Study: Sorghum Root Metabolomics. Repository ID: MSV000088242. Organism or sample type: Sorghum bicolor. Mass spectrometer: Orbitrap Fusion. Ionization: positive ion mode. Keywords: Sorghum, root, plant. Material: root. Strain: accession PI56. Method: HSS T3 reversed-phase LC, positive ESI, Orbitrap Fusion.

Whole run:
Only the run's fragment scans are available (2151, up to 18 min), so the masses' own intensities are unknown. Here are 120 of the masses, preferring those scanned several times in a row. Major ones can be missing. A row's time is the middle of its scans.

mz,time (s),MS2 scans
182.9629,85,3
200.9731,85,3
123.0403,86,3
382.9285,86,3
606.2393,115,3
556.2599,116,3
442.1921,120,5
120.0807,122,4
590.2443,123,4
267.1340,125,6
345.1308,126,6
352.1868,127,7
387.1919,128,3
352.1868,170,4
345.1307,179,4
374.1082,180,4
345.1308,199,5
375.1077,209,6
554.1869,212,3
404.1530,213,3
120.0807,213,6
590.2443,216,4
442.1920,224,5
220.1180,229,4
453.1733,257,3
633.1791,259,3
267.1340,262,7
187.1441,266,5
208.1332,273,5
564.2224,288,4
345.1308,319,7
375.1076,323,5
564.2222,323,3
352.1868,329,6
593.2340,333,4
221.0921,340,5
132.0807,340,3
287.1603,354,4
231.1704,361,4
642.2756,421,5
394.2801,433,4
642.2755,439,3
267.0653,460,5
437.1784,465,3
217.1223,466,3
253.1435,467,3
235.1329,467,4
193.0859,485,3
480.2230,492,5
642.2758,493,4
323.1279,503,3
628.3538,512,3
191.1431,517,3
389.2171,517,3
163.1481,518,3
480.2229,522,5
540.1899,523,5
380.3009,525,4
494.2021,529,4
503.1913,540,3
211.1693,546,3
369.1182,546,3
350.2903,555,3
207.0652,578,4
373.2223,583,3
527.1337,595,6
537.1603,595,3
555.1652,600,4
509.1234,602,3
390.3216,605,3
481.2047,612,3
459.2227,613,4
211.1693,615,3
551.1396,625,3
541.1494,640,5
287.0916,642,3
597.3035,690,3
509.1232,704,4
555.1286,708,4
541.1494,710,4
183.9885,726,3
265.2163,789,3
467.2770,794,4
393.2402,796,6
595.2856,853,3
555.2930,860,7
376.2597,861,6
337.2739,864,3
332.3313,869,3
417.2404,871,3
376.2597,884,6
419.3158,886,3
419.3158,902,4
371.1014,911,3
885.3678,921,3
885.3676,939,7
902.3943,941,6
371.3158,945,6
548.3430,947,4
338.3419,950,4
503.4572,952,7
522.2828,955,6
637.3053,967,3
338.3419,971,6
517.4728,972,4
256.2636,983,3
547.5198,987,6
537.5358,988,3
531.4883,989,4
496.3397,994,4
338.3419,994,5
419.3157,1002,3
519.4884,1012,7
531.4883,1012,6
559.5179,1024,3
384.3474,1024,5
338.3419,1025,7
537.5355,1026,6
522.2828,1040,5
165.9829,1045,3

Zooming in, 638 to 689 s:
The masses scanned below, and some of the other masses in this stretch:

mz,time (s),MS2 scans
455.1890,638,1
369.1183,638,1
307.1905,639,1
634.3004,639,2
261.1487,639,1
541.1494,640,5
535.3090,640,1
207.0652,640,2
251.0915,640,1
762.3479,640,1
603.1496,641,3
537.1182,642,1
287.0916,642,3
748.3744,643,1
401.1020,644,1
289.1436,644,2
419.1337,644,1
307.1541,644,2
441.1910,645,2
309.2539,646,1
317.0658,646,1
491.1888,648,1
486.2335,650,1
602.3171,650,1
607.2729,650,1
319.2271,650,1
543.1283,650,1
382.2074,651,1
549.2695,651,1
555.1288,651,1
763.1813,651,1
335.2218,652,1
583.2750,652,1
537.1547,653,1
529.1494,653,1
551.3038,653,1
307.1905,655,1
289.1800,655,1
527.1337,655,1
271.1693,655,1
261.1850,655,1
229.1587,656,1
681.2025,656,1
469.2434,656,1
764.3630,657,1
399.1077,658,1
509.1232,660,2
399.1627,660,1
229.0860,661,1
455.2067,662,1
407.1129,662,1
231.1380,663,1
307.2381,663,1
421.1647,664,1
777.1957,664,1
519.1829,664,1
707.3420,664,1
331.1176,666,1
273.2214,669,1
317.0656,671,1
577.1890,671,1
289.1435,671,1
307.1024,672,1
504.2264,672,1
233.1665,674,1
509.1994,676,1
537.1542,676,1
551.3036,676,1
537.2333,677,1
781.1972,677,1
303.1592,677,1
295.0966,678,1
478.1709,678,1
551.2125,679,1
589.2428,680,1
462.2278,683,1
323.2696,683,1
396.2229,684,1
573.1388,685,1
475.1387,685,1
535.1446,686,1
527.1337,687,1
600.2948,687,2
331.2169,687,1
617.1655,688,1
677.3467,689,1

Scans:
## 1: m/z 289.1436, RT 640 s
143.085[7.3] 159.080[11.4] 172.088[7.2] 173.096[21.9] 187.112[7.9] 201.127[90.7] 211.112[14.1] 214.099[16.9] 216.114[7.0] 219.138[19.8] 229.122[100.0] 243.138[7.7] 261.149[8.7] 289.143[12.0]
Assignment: Ion formula C17H21O4+; adduct and structure open. (p = 1.00).
Peaks:
- m/z 289.143 precursor
- m/z 243.138 C16H19O2+ (CH2O2 lost)
- m/z 229.122 C15H17O2+ (C2H4O2 lost)
- m/z 219.138 C14H19O2+ (C3H2O2 lost)
- m/z 214.099 C14H14O2+•
- m/z 211.112 C15H15O+ (C2H6O3 lost)
- m/z 201.127 C14H17O+ (C3H4O3 lost)
- m/z 187.112 C13H15O+ (C4H6O3 lost)
- m/z 173.096 C12H13O+ (C5H8O3 lost)
- m/z 159.080 C11H11O+ (C6H10O3 lost)
- m/z 143.085 C11H11+ (C6H10O4 lost)

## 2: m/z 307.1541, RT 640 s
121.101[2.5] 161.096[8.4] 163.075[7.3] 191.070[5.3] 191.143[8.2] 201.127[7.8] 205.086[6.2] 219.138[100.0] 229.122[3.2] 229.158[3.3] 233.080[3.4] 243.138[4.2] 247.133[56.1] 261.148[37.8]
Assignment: Likely formula C17H22O5 ([M+H]+, ion C17H23O5+). (p = 0.85).
Peaks:
- m/z 261.148 C16H21O3+ (CH2O2 lost)
- m/z 247.133 C15H19O3+ (C2H4O2 lost)
- m/z 219.138 C14H19O2+ (C3H4O3 lost)
- m/z 205.086 C12H13O3+ (C5H10O2 lost)
- m/z 201.127 C14H17O+ (C3H6O4 lost)
- m/z 191.143 C13H19O+ (C4H4O4 lost)
- m/z 191.070 C11H11O3+ (C6H12O2 lost)
- m/z 163.075 C10H11O2+ (C7H12O3 lost)
- m/z 161.096 C11H13O+ (C6H10O4 lost)

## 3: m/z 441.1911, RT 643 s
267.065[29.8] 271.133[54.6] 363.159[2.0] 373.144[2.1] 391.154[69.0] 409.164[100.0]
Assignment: Likely formula C25H28O7 ([M+H]+, ion C25H29O7+). (p = 0.90).
Peaks:
- m/z 391.154 C24H23O5+
- m/z 271.133 C17H19O3+ (C8H10O4 lost)
- m/z 267.065 C16H11O4+ (C9H18O3 lost)

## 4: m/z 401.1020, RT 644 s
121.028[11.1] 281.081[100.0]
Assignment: Best ion formula, uncertain: C24H17O6+. (p = 0.88).
Peaks:
- m/z 281.081 C17H13O4+ (C7H4O2 lost)
- m/z 121.028 C7H5O2+
Ranked candidates for C24H16O6 [M+H]+:
- (7-acetyl-4-oxo-2-phenylchromen-3-yl) 2-hydroxybenzoate, CC(=O)c1ccc2c(=O)c(OC(=O)c3ccccc3O)c(-c3ccccc3)oc2c1 25%
- something else 75%

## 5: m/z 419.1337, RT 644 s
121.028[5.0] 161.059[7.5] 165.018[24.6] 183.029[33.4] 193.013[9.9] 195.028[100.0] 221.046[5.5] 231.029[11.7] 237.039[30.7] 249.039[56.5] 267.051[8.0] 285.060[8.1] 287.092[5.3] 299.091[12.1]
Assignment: Likely formula C21H22O9 ([M+H]+, ion C21H23O9+). (p = 0.84).
Peaks:
- m/z 299.091 C17H15O5+ (C4H8O4 lost)
- m/z 285.060 C12H13O8+ (C9H10O lost)
- m/z 249.039 C12H9O6+ (C9H14O3 lost)
- m/z 237.039 C11H9O6+ (C10H14O3 lost)
- m/z 195.028 C9H7O5+
- m/z 193.013 C9H5O5+
- m/z 183.029 C8H7O5+
- m/z 165.018 C8H5O4+
- m/z 161.059 C10H9O2+
- m/z 121.028 C7H5O2+

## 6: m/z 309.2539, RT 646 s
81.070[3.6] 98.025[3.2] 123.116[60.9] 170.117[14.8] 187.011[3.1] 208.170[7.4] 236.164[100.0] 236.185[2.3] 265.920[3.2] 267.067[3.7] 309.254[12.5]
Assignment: Likely formula C18H32N2O2 ([M+H]+, ion C18H33N2O2+). (p = 0.97).
Peaks:
- m/z 309.254 precursor
- m/z 236.164 C14H22NO2+ (C4H11N lost)
- m/z 208.170 C13H22NO+ (C5H11NO lost)
- m/z 170.117 C9H16NO2+ (C9H17N lost)
- m/z 123.116 C9H15+ (C9H18N2O2 lost)

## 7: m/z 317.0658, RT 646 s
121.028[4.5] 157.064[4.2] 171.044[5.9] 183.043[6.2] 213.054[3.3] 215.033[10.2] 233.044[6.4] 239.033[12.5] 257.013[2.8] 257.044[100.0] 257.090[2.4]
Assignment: Ion formula C16H13O7+; adduct and structure open. (p = 0.99).
Peaks:
- m/z 257.044 C14H9O5+ (C2H4O2 lost)
- m/z 233.044 C12H9O5+ (C4H4O2 lost)
- m/z 215.033 C12H7O4+ (C4H6O3 lost)
- m/z 183.043 C12H7O2+ (C4H6O5 lost)
- m/z 171.044 C11H7O2+ (C5H6O5 lost)
- m/z 157.064 C11H9O+ (C5H4O6 lost)
- m/z 121.028 C7H5O2+ (C9H8O5 lost)

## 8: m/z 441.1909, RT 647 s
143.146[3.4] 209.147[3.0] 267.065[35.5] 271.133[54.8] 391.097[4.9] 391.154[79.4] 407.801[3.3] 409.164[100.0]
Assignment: Likely formula C25H28O7 ([M+H]+, ion C25H29O7+). (p = 0.90).
Peaks:
- m/z 409.164 C24H25O6+ (CH4O lost)
- m/z 391.154 C24H23O5+
- m/z 271.133 C17H19O3+ (C8H10O4 lost)
- m/z 267.065 C16H11O4+ (C9H18O3 lost)

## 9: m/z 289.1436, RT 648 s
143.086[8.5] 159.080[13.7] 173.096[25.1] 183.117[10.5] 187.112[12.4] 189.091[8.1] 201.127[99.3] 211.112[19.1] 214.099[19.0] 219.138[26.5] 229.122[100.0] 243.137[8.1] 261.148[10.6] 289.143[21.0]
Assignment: Ion formula C17H21O4+; adduct and structure open. (p = 1.00).
Peaks:
- m/z 289.143 precursor
- m/z 261.148 C16H21O3+ (CO lost)
- m/z 243.137 C16H19O2+ (CH2O2 lost)
- m/z 229.122 C15H17O2+ (C2H4O2 lost)
- m/z 219.138 C14H19O2+ (C3H2O2 lost)
- m/z 214.099 C14H14O2+•
- m/z 211.112 C15H15O+ (C2H6O3 lost)
- m/z 201.127 C14H17O+ (C3H4O3 lost)
- m/z 189.091 C12H13O2+ (C5H8O2 lost)
- m/z 187.112 C13H15O+ (C4H6O3 lost)
- m/z 183.117 C14H15+ (C3H6O4 lost)
- m/z 173.096 C12H13O+ (C5H8O3 lost)
- m/z 159.080 C11H11O+ (C6H10O3 lost)
- m/z 143.086 C11H11+ (C6H10O4 lost)

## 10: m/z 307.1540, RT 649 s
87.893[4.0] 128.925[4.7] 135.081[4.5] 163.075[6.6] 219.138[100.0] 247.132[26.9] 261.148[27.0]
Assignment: Likely formula C17H22O5 ([M+H]+, ion C17H23O5+). (p = 0.84).
Peaks:
- m/z 261.148 C16H21O3+ (CH2O2 lost)
- m/z 247.132 C15H19O3+ (C2H4O2 lost)
- m/z 219.138 C14H19O2+ (C3H4O3 lost)
- m/z 163.075 C10H11O2+ (C7H12O3 lost)
- m/z 135.081 C9H11O+ (C8H12O4 lost)

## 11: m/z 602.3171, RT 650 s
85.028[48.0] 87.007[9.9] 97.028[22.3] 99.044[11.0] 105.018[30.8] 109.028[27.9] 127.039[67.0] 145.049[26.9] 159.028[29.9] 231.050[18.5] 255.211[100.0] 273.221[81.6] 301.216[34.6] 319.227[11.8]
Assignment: Likely formula C29H44O12 ([M+NH4]+, ion C29H48NO12+). (p = 0.99).
Peaks:
- m/z 273.221 C19H29O+
- m/z 255.211 C19H27+
- m/z 231.050 C9H11O7+
- m/z 159.028 C6H7O5+
- m/z 145.049 C6H9O4+
- m/z 127.039 C6H7O3+
- m/z 109.028 C6H5O2+
- m/z 105.018 C3H5O4+
- m/z 99.044 C5H7O2+
- m/z 97.028 C5H5O2+
- m/z 87.007 C3H3O3+
- m/z 85.028 C4H5O2+

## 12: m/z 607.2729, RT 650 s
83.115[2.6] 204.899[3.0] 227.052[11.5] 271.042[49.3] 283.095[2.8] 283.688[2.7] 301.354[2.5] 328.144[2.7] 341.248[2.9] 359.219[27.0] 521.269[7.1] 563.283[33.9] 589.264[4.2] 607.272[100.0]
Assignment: Comes out with scan 11, and together they fit one molecule, C29H44O12, as [M+NH4]+ there and [M+Na]+ here. The ion is then C29H44NaO12+.
Peaks:
- m/z 607.272 precursor
- m/z 521.269 C26H42NaO9+ (C3H2O3 lost)
- m/z 359.219 C20H32NaO4+
- m/z 283.095 C17H15O4+
- m/z 271.042 C9H12NaO8+
- m/z 227.052 C8H12NaO6+

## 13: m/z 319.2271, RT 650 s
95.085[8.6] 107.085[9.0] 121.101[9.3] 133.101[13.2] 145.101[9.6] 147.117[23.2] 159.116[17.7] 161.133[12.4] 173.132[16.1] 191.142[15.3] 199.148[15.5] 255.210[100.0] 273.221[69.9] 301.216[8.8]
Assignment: Likely formula C20H30O3 ([M+H]+, ion C20H31O3+). (p = 0.75).
Peaks:
- m/z 301.216 C20H29O2+ (H2O lost)
- m/z 273.221 C19H29O+ (CH2O2 lost)
- m/z 255.210 C19H27+ (CH2O2 + H2O lost)
- m/z 199.148 C15H19+ (C5H12O3 lost)
- m/z 191.142 C13H19O+ (C7H12O2 lost)
- m/z 173.132 C13H17+ (C7H14O3 lost)
- m/z 161.133 C12H17+ (C8H14O3 lost)
- m/z 159.116 C12H15+ (C8H16O3 lost)
- m/z 147.117 C11H15+ (C9H16O3 lost)
- m/z 145.101 C11H13+ (C9H18O3 lost)
- m/z 133.101 C10H13+ (C10H18O3 lost)
- m/z 121.101 C9H13+ (C11H18O3 lost)
- m/z 107.085 C8H11+
- m/z 95.085 C7H11+
Ranked candidates for C20H30O3 [M+H]+:
- Isosteviol, CC12CCC3C(CCC4C(C)(C(=O)O)CCCC34C)(CC1=O)C2 12%
- Steviol, C=C1CC23CCC4C(C)(C(=O)O)CCCC4(C)C2CCC1(O)C3 4%
- something else 84%

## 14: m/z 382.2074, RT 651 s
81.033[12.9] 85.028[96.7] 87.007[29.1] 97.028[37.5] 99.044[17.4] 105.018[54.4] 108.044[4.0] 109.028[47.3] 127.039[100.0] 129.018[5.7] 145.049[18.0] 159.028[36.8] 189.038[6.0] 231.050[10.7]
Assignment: Likely formula C16H28O9 ([M+NH4]+, ion C16H32NO9+). (p = 1.00). Class: Fatty Acyls.
Peaks:
- m/z 189.038 C7H9O6+
- m/z 159.028 C6H7O5+
- m/z 145.049 C6H9O4+
- m/z 129.018 C5H5O4+
- m/z 127.039 C6H7O3+
- m/z 109.028 C6H5O2+
- m/z 105.018 C3H5O4+
- m/z 99.044 C5H7O2+
- m/z 97.028 C5H5O2+
- m/z 87.007 C3H3O3+
- m/z 85.028 C4H5O2+
- m/z 81.033 C5H5O+

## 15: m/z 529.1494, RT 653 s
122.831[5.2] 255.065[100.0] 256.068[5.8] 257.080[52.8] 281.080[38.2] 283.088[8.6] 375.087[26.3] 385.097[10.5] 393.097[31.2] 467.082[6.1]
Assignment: Best ion formula, uncertain: C30H25O9+. (p = 0.65).
Peaks:
- m/z 281.080 C17H13O4+
- m/z 257.080 C15H13O4+
- m/z 255.065 C15H11O4+
Ranked candidates for C30H24O9 [M+H]+:
- Mahuannin D, Oc1ccc(C2Oc3c(c(O)cc4c3C3CC(c5ccc(O)cc5)(Oc5cc(O)cc(O)c53)O4)CC2O)cc1 17%
- something else 83%

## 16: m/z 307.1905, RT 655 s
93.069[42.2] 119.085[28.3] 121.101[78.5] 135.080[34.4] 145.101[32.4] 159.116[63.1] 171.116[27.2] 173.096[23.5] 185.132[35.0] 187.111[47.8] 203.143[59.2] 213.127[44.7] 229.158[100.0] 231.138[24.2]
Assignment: Ion formula C18H27O4+; adduct and structure open. (p = 1.00).
Peaks:
- m/z 231.138 C15H19O2+ (C3H8O2 lost)
- m/z 229.158 C16H21O+ (C2H6O3 lost)
- m/z 213.127 C15H17O+
- m/z 203.143 C14H19O+ (C4H8O3 lost)
- m/z 187.111 C13H15O+ (C5H12O3 lost)
- m/z 185.132 C14H17+ (C4H10O4 lost)
- m/z 173.096 C12H13O+ (C6H14O3 lost)
- m/z 171.116 C13H15+ (C5H12O4 lost)
- m/z 159.116 C12H15+ (C6H12O4 lost)
- m/z 145.101 C11H13+ (C7H14O4 lost)
- m/z 135.080 C9H11O+ (C9H16O3 lost)
- m/z 121.101 C9H13+ (C9H14O4 lost)
- m/z 119.085 C9H11+ (C9H16O4 lost)
- m/z 93.069 C7H9+

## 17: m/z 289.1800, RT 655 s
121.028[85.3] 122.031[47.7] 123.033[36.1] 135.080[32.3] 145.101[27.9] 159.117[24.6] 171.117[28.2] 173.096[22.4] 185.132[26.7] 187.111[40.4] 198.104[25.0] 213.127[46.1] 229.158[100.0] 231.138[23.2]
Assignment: Ion formula C18H25O3+; adduct and structure open. (p = 0.99).
Peaks:
- m/z 231.138 C15H19O2+ (C3H6O lost)
- m/z 229.158 C16H21O+ (C2H4O2 lost)
- m/z 213.127 C15H17O+ (C3H8O2 lost)
- m/z 198.104 C14H14O+•
- m/z 187.111 C13H15O+ (C5H10O2 lost)
- m/z 185.132 C14H17+ (C4H8O3 lost)
- m/z 173.096 C12H13O+ (C6H12O2 lost)
- m/z 171.117 C13H15+ (C5H10O3 lost)
- m/z 159.117 C12H15+ (C6H10O3 lost)
- m/z 145.101 C11H13+ (C7H12O3 lost)
- m/z 135.080 C9H11O+ (C9H14O2 lost)
- m/z 121.028 C7H5O2+ (C11H20O lost)

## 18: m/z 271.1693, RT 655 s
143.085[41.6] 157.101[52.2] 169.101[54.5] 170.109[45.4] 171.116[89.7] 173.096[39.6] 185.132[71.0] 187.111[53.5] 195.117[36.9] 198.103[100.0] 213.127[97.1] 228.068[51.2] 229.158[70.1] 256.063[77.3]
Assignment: Best ion formula, uncertain: C18H23O2+. (p = 0.50).
Peaks:
- m/z 229.158 C16H21O+ (C2H2O lost)
- m/z 213.127 C15H17O+ (C3H6O lost)
- m/z 198.103 C14H14O+•
- m/z 195.117 C15H15+ (C3H8O2 lost)
- m/z 187.111 C13H15O+ (C5H8O lost)
- m/z 185.132 C14H17+ (C4H6O2 lost)
- m/z 173.096 C12H13O+ (C6H10O lost)
- m/z 171.116 C13H15+ (C5H8O2 lost)
- m/z 170.109 C13H14+•
- m/z 169.101 C13H13+ (C5H10O2 lost)
- m/z 157.101 C12H13+ (C6H10O2 lost)
- m/z 143.085 C11H11+ (C7H12O2 lost)

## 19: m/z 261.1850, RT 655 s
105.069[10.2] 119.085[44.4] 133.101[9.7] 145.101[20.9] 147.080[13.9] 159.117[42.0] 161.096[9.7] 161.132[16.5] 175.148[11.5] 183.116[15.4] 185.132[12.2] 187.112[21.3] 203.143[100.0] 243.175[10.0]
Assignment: Ion formula C17H25O2+; adduct and structure open. (p = 0.99).
Peaks:
- m/z 203.143 C14H19O+ (C3H6O lost)
- m/z 187.112 C13H15O+ (C4H10O lost)
- m/z 185.132 C14H17+ (C3H8O2 lost)
- m/z 183.116 C14H15+
- m/z 175.148 C13H19+ (C4H6O2 lost)
- m/z 161.132 C12H17+ (C5H8O2 lost)
- m/z 161.096 C11H13O+ (C6H12O lost)
- m/z 159.117 C12H15+ (C5H10O2 lost)
- m/z 147.080 C10H11O+ (C7H14O lost)
- m/z 145.101 C11H13+ (C6H12O2 lost)
- m/z 133.101 C10H13+ (C7H12O2 lost)
- m/z 119.085 C9H11+ (C8H14O2 lost)
- m/z 105.069 C8H9+ (C9H16O2 lost)

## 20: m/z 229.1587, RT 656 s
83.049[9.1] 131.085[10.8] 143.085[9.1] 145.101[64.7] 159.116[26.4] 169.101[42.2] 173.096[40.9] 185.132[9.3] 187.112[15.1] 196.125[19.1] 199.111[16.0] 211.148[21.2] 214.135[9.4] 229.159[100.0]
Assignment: Ion formula C16H21O+; adduct and structure open. (p = 1.00).
Peaks:
- m/z 229.159 precursor
- m/z 214.135 C15H18O+•
- m/z 211.148 C16H19+ (H2O lost)
- m/z 199.111 C14H15O+ (C2H6 lost)
- m/z 196.125 C15H16+•
- m/z 187.112 C13H15O+ (C3H6 lost)
- m/z 185.132 C14H17+ (C2H4O lost)
- m/z 173.096 C12H13O+ (C4H8 lost)
- m/z 169.101 C13H13+ (C3H8O lost)
- m/z 159.116 C12H15+ (C4H6O lost)
- m/z 145.101 C11H13+ (C5H8O lost)
- m/z 143.085 C11H11+ (C5H10O lost)
- m/z 131.085 C10H11+ (C6H10O lost)
- m/z 83.049 C5H7O+ (C11H14 lost)

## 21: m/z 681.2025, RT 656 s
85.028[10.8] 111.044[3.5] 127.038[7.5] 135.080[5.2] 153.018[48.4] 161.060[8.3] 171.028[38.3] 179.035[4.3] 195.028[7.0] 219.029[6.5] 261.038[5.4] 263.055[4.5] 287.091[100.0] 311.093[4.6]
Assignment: Ion formula C31H37O17+; adduct and structure open. (p = 0.99). Class: Flavonoids.
Peaks:
- m/z 287.091 C16H15O5+
- m/z 261.038 C13H9O6+
- m/z 219.029 C11H7O5+
- m/z 195.028 C9H7O5+
- m/z 171.028 C7H7O5+
- m/z 161.060 C10H9O2+
- m/z 153.018 C7H5O4+
- m/z 135.080 C9H11O+
- m/z 127.038 C6H7O3+
- m/z 85.028 C4H5O2+

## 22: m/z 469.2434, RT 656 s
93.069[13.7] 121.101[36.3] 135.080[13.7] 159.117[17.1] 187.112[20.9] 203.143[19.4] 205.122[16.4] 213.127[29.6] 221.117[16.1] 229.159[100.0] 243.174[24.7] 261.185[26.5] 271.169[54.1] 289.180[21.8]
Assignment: Ion formula C24H37O9+; adduct and structure open. (p = 0.98).
Peaks:
- m/z 271.169 C18H23O2+ (C6H14O7 lost)
- m/z 243.174 C17H23O+
- m/z 229.159 C16H21O+
- m/z 221.117 C13H17O3+
- m/z 213.127 C15H17O+
- m/z 205.122 C13H17O2+
- m/z 203.143 C14H19O+
- m/z 187.112 C13H15O+
- m/z 159.117 C12H15+
- m/z 135.080 C9H11O+
- m/z 121.101 C9H13+
- m/z 93.069 C7H9+

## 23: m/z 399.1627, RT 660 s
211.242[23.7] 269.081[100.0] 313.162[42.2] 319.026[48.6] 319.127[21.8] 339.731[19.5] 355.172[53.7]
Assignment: Precursor loses CO2 to 355.172, C3H2O3 to 313.162.

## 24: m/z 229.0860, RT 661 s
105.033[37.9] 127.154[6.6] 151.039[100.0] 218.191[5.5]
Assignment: Tentatively oxybenzone, COc1ccc(C(=O)c2ccccc2)c(O)c1 or a related isomer (C14H12O3, [M+H]+). (p = 0.52).
Peaks:
- m/z 151.039 C8H7O3+ (C6H6 lost)
- m/z 105.033 C7H5O+ (C7H8O2 lost)
Ranked candidates for C14H12O3 [M+H]+:
- oxybenzone, COc1ccc(C(=O)c2ccccc2)c(O)c1 48%
- (2-hydroxy-5-methoxyphenyl)-phenylmethanone, COc1ccc(O)c(C(=O)c2ccccc2)c1 9%
- something else 43%

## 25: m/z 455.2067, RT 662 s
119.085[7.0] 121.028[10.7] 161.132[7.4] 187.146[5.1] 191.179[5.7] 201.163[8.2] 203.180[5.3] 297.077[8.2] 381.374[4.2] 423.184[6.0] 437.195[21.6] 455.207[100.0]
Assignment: Level 4: C20H23FN10O2 | [M+H]+.
Peaks:
- m/z 455.207 precursor
- m/z 437.195 C20H22FN10O+ (H2O lost)
- m/z 297.077 C15H10FN4O2+ (C5H14N6 lost)
- m/z 161.132 C12H17+
- m/z 121.028 C7H5O2+
- m/z 119.085 C9H11+

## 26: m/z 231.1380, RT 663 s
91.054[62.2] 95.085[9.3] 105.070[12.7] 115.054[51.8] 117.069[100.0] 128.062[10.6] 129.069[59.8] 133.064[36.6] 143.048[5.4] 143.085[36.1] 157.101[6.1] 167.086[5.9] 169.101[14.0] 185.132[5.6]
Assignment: Ion formula C15H19O2+; adduct and structure open. (p = 1.00).
Peaks:
- m/z 185.132 C14H17+ (CH2O2 lost)
- m/z 169.101 C13H13+ (C2H6O2 lost)
- m/z 167.086 C13H11+
- m/z 157.101 C12H13+ (C3H6O2 lost)
- m/z 143.085 C11H11+ (C4H8O2 lost)
- m/z 143.048 C10H7O+ (C5H12O lost)
- m/z 133.064 C9H9O+ (C6H10O lost)
- m/z 129.069 C10H9+ (C5H10O2 lost)
- m/z 128.062 C10H8+•
- m/z 117.069 C9H9+ (C6H10O2 lost)
- m/z 115.054 C9H7+ (C6H12O2 lost)
- m/z 105.070 C8H9+ (C7H10O2 lost)
- m/z 95.085 C7H11+ (C8H8O2 lost)
- m/z 91.054 C7H7+ (C8H12O2 lost)

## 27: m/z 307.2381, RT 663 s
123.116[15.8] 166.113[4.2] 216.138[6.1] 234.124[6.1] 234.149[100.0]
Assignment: Ion formula C18H31N2O2+; adduct and structure open. (p = 0.99).
Peaks:
- m/z 234.149 C14H20NO2+ (C4H11N lost)
- m/z 123.116 C9H15+ (C9H16N2O2 lost)
Ranked candidates for C18H30N2O2 [M+H]+:
- CC1CCC2C(=O)N(C3CC(C)(C)NC(C)(C)C3)C(=O)C2C1 23%
- CC1CCCc2c1c(O)n(C1CC(C)(C)NC(C)(C)C1)c2O 6%
- something else 71%

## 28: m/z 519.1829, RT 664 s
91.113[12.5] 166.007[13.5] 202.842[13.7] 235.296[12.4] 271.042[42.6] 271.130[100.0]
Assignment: Best ion formula, uncertain: C24H32NaO11+. A better scan would help confirm this. (p = 0.90).
Peaks:
- m/z 271.130 C15H20NaO3+
- m/z 271.042 C9H12NaO8+

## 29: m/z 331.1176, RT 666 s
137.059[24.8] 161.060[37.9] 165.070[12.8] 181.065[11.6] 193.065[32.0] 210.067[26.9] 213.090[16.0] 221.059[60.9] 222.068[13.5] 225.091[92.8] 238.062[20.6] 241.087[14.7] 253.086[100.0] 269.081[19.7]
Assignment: Likely formula C18H18O6 ([M+H]+, ion C18H19O6+). (p = 0.96).
Peaks:
- m/z 253.086 C16H13O3+ (C2H6O3 lost)
- m/z 238.062 C15H10O3+•
- m/z 225.091 C15H13O2+ (C3H6O4 lost)
- m/z 221.059 C15H9O2+
- m/z 213.090 C14H13O2+ (C4H6O4 lost)
- m/z 210.067 C14H10O2+•
- m/z 193.065 C14H9O+ (C4H10O5 lost)
- m/z 181.065 C13H9O+ (C5H10O5 lost)
- m/z 165.070 C13H9+ (C5H10O6 lost)
- m/z 161.060 C10H9O2+ (C8H10O4 lost)
- m/z 137.059 C8H9O2+ (C10H10O4 lost)
Ranked candidates for C18H18O6 [M+H]+:
- Ficusal, COc1cc(C2Oc3c(OC)cc(C=O)cc3C2CO)ccc1O 34%
- COc1cc(O)cc(C2Oc3c(OC)cc(C=O)cc3C2CO)c1 5%
- 3,4-bis(4-hydroxy-3-methoxyphenyl)oxolan-2-one, COc1cc(C2COC(=O)C2c2ccc(O)c(OC)c2)ccc1O 5%
- something else 56%

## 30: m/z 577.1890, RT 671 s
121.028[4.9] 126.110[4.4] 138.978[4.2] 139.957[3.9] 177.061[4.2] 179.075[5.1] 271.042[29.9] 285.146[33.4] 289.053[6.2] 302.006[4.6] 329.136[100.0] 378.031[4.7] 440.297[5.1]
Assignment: Likely formula C26H34O13 ([M+Na]+, ion C26H34NaO13+). (p = 0.93).
Peaks:
- m/z 329.136 C17H22NaO5+
- m/z 289.053 C11H13O9+
- m/z 285.146 C16H22NaO3+
- m/z 271.042 C9H12NaO8+
- m/z 121.028 C7H5O2+

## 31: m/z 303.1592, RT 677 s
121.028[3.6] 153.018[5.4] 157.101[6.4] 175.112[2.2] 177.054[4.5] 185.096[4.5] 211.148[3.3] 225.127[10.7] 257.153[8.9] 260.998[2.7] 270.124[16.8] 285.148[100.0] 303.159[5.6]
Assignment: Ion formula C18H23O4+; adduct and structure open. (p = 1.00).
Peaks:
- m/z 303.159 precursor
- m/z 285.148 C18H21O3+ (H2O lost)
- m/z 270.124 C17H18O3+•
- m/z 257.153 C17H21O2+ (CH2O2 lost)
- m/z 225.127 C16H17O+ (C2H6O3 lost)
- m/z 185.096 C13H13O+ (C5H10O3 lost)
- m/z 177.054 C10H9O3+ (C8H14O lost)
- m/z 157.101 C12H13+ (C6H10O4 lost)
- m/z 153.018 C7H5O4+ (C11H18 lost)

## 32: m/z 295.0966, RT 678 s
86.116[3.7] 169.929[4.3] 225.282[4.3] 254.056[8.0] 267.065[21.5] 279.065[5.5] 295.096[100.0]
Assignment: Ion formula C18H15O4+; adduct and structure open. (p = 0.99).
Peaks:
- m/z 295.096 precursor
- m/z 267.065 C16H11O4+ (C2H4 lost)
- m/z 254.056 C15H10O4+•
Ranked candidates for C18H14O4 [M+H]+:
- 5,7-dihydroxy-2-phenyl-6-prop-2-enylchromen-4-one, C=CCc1c(O)cc2oc(-c3ccccc3)cc(=O)c2c1O 14%
- 5,7-dihydroxy-2-phenyl-8-prop-2-enylchromen-4-one, C=CCc1c(O)cc(O)c2c(=O)cc(-c3ccccc3)oc12 14%
- 5-hydroxy-2-phenyl-7-prop-2-enoxychromen-4-one, C=CCOc1cc(O)c2c(=O)cc(-c3ccccc3)oc2c1 11%
- something else 61%

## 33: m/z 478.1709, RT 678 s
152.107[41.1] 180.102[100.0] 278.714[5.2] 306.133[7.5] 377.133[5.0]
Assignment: Best ion formula, uncertain: C23H28NO10+. (p = 0.50).
Peaks:
- m/z 306.133 C16H20NO5+ (C7H8O5 lost)
- m/z 180.102 C10H14NO2+
- m/z 152.107 C9H14NO+

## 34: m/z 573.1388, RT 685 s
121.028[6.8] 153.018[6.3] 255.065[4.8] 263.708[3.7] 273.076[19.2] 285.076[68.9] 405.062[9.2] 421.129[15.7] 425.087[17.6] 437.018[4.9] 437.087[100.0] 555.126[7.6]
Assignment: Ion formula C31H25O11+; adduct and structure open.

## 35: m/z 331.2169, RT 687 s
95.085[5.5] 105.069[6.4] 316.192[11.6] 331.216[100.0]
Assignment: Likely formula C23H26N2 ([M+H]+, ion C23H27N2+). (p = 0.84).
Peaks:
- m/z 331.216 precursor
- m/z 316.192 C22H24N2+•
- m/z 105.069 C8H9+
- m/z 95.085 C7H11+

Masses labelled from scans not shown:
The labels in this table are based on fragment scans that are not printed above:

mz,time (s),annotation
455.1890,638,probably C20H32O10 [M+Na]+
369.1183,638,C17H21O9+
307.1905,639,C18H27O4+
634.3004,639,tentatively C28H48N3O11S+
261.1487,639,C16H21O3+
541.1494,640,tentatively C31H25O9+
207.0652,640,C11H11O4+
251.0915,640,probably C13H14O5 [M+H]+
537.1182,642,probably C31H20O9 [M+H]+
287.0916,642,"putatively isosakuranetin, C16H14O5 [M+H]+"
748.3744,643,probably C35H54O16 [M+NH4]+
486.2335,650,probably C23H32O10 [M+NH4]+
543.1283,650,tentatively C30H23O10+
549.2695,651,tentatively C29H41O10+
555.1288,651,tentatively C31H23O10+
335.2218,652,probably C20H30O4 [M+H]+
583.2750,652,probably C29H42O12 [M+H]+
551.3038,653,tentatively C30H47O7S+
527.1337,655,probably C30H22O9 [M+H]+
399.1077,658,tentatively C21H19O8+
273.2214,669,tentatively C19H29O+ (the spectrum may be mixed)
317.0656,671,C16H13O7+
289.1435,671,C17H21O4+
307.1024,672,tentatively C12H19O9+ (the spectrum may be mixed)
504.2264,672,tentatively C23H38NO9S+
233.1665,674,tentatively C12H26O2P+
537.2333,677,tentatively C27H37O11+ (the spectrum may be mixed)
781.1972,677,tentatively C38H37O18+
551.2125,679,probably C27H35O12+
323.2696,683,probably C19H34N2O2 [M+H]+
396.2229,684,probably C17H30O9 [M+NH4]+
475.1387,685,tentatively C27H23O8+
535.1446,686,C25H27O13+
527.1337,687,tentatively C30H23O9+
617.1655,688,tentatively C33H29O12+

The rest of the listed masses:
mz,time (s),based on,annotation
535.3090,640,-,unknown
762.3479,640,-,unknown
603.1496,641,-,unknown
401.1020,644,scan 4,tentatively C24H17O6+
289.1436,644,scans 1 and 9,C17H21O4+
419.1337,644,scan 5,probably C21H22O9 [M+H]+
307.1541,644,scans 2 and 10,probably C17H22O5 [M+H]+
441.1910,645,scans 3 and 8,probably C25H28O7 [M+H]+
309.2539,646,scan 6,probably C18H32N2O2 [M+H]+
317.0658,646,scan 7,C16H13O7+
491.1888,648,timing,probably [M+Na]+ of the molecule that gives 486.2335 (C23H32O10)
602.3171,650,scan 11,probably C29H44O12 [M+NH4]+
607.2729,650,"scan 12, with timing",probably [M+Na]+ of the molecule that gives 602.3171 (C29H44O12)
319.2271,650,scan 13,probably C20H30O3 [M+H]+
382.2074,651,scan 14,probably C16H28O9 [M+NH4]+
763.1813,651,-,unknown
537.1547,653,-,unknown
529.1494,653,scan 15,tentatively C30H25O9+
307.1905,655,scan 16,C18H27O4+
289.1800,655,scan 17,C18H25O3+
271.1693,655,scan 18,tentatively C18H23O2+
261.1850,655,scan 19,C17H25O2+
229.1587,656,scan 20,C16H21O+
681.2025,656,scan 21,C31H37O17+
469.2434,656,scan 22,C24H37O9+
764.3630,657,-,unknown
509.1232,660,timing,probably [M+H-H2O]+ of the molecule that gives 527.1337 (C30H22O9)
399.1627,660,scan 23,unknown
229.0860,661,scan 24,"tentatively oxybenzone or an isomer, C14H12O3 [M+H]+"
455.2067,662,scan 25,probably C20H23FN10O2 [M+H]+
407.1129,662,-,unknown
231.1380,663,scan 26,C15H19O2+
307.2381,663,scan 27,C18H31N2O2+
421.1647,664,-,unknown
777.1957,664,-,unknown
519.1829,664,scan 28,tentatively C24H32NaO11+
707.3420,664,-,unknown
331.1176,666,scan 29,probably C18H18O6 [M+H]+
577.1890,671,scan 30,probably C26H34O13 [M+Na]+
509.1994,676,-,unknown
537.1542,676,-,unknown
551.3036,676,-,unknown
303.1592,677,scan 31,C18H23O4+
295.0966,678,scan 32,C18H15O4+
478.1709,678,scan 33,tentatively C23H28NO10+
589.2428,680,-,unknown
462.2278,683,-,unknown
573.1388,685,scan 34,probably C31H25O11+
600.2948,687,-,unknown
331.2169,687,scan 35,probably C23H26N2 [M+H]+
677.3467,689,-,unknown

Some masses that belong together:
- At 650 s, 2 masses probably come from one molecule, C23H32O10: 486.2335 [M+NH4]+ and 491.1888 [M+Na]+.
- At 650 s, 2 masses probably come from one molecule, C29H44O12: 602.3171 [M+NH4]+ and 607.2729 [M+Na]+.
- At 655 s, 2 masses probably come from one molecule, C30H22O9: 527.1337 [M+H]+ and 509.1232 [M+H-H2O]+.